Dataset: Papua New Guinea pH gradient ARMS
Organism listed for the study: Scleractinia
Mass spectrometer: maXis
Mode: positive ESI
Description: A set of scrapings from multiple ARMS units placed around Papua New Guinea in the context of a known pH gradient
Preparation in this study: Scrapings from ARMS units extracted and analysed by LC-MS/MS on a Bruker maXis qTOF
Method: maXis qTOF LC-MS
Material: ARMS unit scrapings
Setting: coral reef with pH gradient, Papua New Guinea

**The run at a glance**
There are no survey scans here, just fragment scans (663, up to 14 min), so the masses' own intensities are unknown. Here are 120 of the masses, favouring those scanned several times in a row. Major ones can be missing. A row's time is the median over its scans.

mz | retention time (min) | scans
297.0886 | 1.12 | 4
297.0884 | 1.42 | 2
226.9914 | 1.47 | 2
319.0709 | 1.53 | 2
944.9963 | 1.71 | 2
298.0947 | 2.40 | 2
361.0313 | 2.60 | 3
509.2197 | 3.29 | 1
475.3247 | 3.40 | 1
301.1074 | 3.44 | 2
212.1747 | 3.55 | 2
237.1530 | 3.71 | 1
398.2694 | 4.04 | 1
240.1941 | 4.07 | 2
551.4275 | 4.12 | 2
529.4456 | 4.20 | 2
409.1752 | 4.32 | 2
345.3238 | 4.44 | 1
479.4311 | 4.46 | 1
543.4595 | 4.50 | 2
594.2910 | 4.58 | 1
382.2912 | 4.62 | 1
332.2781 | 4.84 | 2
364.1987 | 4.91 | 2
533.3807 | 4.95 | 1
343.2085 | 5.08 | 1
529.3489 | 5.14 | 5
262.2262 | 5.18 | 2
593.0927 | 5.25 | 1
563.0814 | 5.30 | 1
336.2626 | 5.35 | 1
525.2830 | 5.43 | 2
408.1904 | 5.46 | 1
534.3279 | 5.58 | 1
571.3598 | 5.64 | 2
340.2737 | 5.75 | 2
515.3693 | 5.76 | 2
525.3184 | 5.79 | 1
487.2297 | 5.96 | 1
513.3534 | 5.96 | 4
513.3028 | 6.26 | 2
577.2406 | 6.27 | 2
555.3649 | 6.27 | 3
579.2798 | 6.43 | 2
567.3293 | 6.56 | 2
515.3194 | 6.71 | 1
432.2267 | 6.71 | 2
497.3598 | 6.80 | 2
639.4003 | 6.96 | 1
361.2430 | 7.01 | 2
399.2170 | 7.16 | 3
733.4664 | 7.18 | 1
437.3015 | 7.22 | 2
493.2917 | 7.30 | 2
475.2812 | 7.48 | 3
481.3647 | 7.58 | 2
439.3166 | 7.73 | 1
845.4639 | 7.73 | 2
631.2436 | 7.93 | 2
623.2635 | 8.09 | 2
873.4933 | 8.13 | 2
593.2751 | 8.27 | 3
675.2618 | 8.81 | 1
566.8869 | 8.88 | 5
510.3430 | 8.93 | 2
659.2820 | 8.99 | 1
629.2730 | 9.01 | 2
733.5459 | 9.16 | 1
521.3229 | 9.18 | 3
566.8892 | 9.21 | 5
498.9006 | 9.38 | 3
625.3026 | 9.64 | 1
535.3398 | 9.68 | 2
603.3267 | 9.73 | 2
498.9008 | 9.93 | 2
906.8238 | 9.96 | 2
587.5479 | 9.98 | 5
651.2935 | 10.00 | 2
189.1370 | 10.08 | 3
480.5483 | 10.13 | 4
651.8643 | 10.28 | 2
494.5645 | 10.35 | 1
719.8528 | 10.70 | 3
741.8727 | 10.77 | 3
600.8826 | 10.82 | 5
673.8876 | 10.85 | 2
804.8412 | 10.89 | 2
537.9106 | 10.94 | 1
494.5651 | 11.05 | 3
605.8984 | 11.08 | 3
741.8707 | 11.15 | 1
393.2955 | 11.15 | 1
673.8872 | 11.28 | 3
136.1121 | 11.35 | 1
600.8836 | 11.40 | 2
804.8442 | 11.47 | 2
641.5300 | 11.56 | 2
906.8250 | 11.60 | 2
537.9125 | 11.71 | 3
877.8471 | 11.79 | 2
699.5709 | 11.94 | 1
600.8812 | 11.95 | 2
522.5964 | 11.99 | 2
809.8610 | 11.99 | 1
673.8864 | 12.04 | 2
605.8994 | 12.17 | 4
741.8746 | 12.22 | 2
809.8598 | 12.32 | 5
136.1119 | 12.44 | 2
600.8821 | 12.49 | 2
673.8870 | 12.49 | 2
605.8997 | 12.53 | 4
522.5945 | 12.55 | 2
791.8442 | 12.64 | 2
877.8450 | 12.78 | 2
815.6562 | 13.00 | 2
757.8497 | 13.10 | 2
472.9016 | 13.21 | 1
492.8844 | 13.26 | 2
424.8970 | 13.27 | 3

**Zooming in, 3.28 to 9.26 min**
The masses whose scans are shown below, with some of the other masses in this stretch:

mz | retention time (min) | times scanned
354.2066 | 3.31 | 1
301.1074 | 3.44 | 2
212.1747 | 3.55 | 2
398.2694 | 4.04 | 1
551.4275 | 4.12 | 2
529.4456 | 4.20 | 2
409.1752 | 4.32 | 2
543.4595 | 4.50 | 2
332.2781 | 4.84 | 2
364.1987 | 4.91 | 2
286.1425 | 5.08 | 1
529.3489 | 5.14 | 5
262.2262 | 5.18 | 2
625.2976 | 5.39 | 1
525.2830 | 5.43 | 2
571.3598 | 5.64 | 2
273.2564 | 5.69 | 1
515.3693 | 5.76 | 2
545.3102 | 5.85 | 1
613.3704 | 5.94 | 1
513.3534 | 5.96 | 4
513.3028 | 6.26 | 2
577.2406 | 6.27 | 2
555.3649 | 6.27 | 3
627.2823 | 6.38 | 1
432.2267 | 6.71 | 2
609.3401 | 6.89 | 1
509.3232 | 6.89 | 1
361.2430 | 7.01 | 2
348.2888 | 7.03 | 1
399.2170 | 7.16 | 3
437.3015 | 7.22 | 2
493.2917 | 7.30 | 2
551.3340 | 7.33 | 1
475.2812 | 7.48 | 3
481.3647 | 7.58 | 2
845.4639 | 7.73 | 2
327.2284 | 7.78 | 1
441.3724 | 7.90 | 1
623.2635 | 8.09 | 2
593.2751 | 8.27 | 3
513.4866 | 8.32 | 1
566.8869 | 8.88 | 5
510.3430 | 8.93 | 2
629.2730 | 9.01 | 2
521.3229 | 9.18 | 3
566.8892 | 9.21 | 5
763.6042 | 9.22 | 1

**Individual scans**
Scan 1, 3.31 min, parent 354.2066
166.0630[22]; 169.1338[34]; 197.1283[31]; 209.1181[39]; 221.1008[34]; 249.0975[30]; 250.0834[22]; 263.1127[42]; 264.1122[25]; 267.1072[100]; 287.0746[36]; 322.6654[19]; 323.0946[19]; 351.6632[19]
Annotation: Best ion formula, uncertain: C22H28NO3+. Some main peaks are unassigned, so the spectrum may be mixed.

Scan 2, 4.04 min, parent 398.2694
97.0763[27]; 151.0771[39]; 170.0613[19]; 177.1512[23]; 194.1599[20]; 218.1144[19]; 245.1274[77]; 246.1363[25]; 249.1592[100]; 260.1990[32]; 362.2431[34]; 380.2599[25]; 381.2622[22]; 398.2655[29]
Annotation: Best ion formula, uncertain: C25H36NO3+. A better scan would help confirm this. Some main peaks are unassigned, so the spectrum may be mixed.

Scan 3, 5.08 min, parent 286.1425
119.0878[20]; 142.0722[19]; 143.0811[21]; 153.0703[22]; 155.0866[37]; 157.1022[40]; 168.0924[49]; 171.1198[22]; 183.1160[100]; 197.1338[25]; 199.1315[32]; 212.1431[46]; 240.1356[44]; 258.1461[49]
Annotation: Best ion formula, uncertain: C17H20NO3+. (p = 0.60).
Fragment ions:
m/z 153.0703 C12H9+ loss of C5H11NO3
m/z 155.0866 C12H11+ loss of C5H9NO3
m/z 157.1022 C12H13+ loss of C5H7NO3
m/z 183.1160 C14H15+ loss of C3H5NO3
m/z 197.1338 C15H17+ loss of C2H3NO3
m/z 212.1431 C15H18N+ loss of C2H2O3
m/z 240.1356 C16H18NO+ loss of CH2O2
m/z 258.1461 C16H20NO2+ loss of CO

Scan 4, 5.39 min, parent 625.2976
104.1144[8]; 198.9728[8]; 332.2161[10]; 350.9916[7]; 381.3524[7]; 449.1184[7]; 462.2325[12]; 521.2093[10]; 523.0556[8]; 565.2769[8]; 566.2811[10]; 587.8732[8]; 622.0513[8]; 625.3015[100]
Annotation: Best ion formula, uncertain: C33H46NaO10+. (p = 0.58)

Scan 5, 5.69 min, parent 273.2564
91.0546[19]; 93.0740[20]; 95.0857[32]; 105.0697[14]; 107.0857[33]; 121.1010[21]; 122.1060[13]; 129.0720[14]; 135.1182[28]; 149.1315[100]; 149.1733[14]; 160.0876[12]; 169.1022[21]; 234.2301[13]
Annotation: Ion formula C20H33+; adduct and structure open. (p = 0.97).
Fragment ions:
m/z 91.0546 C7H7+ loss of C13H26
m/z 95.0857 C7H11+ loss of C13H22
m/z 105.0697 C8H9+ loss of C12H24
m/z 107.0857 C8H11+ loss of C12H22
m/z 121.1010 C9H13+ loss of C11H20
m/z 135.1182 C10H15+ loss of C10H18
m/z 149.1315 C11H17+ loss of C9H16

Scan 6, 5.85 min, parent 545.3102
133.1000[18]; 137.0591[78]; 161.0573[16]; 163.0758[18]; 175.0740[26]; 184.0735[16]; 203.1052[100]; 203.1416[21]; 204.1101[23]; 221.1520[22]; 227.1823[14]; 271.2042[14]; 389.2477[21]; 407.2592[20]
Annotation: Best ion formula, uncertain: C31H45O8+. Another ion of the same compound would help confirm this. (p = 0.54).
Fragment ions:
m/z 133.1000 C10H13+
m/z 137.0591 C8H9O2+
m/z 163.0758 C10H11O2+
m/z 175.0740 C11H11O2+
m/z 203.1052 C13H15O2+
m/z 203.1416 C14H19O+
m/z 221.1520 C14H21O2+
m/z 271.2042 C19H27O+
m/z 389.2477 C20H37O7+ loss of C11H8O

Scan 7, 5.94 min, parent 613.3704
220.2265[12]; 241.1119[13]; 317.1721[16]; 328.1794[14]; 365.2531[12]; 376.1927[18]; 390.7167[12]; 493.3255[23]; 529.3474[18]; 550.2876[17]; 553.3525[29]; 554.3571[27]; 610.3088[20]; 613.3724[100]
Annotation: Best ion formula, uncertain: C34H54NaO8+. (p = 0.58).
Fragment ions:
m/z 365.2531 C18H37O7+
m/z 613.3724 C34H54NaO8+ (precursor)

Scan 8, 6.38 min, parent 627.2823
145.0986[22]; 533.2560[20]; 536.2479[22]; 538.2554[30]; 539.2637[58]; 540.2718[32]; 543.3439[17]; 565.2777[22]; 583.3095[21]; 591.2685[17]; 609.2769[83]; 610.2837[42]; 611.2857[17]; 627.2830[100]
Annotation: Best ion formula, uncertain: C35H39N4O7+. (p = 0.61).
Fragment ions:
m/z 145.0986 C6H13N2O2+
m/z 539.2637 C32H35N4O4+ loss of C3H4O3
m/z 565.2777 C34H37N4O4+ loss of CH2O3
m/z 627.2830 C35H39N4O7+ (precursor)

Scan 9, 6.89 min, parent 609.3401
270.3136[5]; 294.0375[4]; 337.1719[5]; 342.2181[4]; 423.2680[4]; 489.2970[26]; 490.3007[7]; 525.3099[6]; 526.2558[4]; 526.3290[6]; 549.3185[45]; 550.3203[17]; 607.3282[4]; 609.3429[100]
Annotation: Best ion formula, uncertain: C34H50NaO8+. (p = 0.60)

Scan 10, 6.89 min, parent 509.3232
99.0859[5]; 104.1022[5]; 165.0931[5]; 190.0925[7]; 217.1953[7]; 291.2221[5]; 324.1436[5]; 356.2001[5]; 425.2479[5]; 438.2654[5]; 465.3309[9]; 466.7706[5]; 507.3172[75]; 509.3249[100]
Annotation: Best ion formula, uncertain: C30H46NaO5+. Another ion of the same compound would help confirm this.

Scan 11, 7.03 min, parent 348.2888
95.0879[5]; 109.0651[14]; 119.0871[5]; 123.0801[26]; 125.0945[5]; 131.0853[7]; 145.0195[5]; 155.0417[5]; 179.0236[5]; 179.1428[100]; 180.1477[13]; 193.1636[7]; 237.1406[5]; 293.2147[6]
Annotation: Ion formula C22H38NO2+; adduct and structure open. (p = 0.94).
Fragment ions:
m/z 109.0651 C7H9O+
m/z 123.0801 C8H11O+
m/z 125.0945 C8H13O+
m/z 131.0853 C10H11+
m/z 179.1428 C12H19O+ loss of C10H19NO

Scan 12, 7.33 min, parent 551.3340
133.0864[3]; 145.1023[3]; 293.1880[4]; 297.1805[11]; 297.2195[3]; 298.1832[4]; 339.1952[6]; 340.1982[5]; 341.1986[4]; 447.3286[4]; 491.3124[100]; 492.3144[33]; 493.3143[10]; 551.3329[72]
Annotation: Best ion formula, uncertain: C32H48NaO6+. (p = 0.58).
Fragment ions:
m/z 447.3286 C31H43O2+
m/z 491.3124 C30H44NaO4+ loss of C2H4O2
m/z 551.3329 C32H48NaO6+ (precursor)

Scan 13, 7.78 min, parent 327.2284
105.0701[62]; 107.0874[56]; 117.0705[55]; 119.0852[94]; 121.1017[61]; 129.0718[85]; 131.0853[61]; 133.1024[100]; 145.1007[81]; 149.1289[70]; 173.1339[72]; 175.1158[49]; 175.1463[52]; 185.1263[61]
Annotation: Best ion formula, uncertain: C20H32NaO2+. (p = 0.87).
Fragment ions:
m/z 105.0701 C8H9+
m/z 117.0705 C9H9+
m/z 119.0852 C9H11+
m/z 121.1017 C9H13+
m/z 131.0853 C10H11+ loss of C10H21NaO2
m/z 133.1024 C10H13+ loss of C10H19NaO2
m/z 145.1007 C11H13+ loss of C9H19NaO2
m/z 173.1339 C13H17+ loss of C7H15NaO2

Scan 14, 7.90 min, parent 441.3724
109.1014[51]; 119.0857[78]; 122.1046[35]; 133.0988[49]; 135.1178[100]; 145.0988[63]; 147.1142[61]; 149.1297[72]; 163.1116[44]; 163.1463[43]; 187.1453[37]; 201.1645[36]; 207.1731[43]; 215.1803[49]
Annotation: Ion formula C30H49O2+; adduct and structure open. (p = 0.98).
Fragment ions:
m/z 109.1014 C8H13+
m/z 119.0857 C9H11+
m/z 135.1178 C10H15+
m/z 163.1116 C11H15O+
m/z 163.1463 C12H19+
m/z 201.1645 C15H21+
m/z 207.1731 C14H23O+
m/z 215.1803 C16H23+

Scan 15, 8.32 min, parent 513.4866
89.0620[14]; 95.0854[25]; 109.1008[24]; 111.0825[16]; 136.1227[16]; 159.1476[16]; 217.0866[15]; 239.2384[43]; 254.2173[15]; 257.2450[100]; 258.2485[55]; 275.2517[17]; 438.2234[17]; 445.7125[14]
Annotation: Best ion formula, uncertain: C32H65O4+. Some main peaks are unassigned, so the spectrum may be mixed.

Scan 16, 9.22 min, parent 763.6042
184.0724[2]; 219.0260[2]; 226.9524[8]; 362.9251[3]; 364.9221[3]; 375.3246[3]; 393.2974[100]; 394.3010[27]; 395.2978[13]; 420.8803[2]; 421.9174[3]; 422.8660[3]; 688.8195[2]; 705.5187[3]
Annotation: Ion formula C44H84NaO8+; adduct and structure open. (p = 0.99)

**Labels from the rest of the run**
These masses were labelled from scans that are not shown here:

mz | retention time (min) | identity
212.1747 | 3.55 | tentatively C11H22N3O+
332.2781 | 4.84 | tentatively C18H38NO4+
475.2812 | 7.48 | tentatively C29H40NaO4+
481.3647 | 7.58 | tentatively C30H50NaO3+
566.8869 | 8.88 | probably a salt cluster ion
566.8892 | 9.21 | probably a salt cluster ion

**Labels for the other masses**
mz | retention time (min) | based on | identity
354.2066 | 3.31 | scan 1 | tentatively C22H28NO3+ (the spectrum may be mixed)
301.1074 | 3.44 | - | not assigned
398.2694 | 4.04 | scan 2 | tentatively C25H36NO3+ (the spectrum may be mixed)
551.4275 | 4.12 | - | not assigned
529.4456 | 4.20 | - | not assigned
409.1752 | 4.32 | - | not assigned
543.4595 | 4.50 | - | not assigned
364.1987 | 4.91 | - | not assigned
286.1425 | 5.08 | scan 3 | tentatively C17H20NO3+
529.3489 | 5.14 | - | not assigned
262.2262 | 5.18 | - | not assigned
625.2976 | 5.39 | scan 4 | tentatively C33H46NaO10+
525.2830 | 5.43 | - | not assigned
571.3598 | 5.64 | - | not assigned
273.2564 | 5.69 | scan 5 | C20H33+
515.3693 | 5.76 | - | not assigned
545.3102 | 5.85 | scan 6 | tentatively C31H45O8+
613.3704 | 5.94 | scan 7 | tentatively C34H54NaO8+
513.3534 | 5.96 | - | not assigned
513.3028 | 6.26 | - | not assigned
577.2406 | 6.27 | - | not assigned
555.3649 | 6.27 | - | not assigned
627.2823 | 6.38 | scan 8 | tentatively C35H39N4O7+
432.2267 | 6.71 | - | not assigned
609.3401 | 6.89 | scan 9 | tentatively C34H50NaO8+
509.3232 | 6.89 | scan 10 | tentatively C30H46NaO5+
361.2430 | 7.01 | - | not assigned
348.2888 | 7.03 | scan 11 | C22H38NO2+
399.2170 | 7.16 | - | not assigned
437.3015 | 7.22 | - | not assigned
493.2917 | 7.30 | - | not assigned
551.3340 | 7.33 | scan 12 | tentatively C32H48NaO6+
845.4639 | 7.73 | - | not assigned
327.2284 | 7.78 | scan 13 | tentatively C20H32NaO2+
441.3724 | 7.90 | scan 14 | C30H49O2+
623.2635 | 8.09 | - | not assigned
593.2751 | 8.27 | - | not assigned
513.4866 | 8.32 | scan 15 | tentatively C32H65O4+ (the spectrum may be mixed)
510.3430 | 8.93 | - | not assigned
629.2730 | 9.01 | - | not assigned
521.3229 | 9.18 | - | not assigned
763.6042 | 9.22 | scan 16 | C44H84NaO8+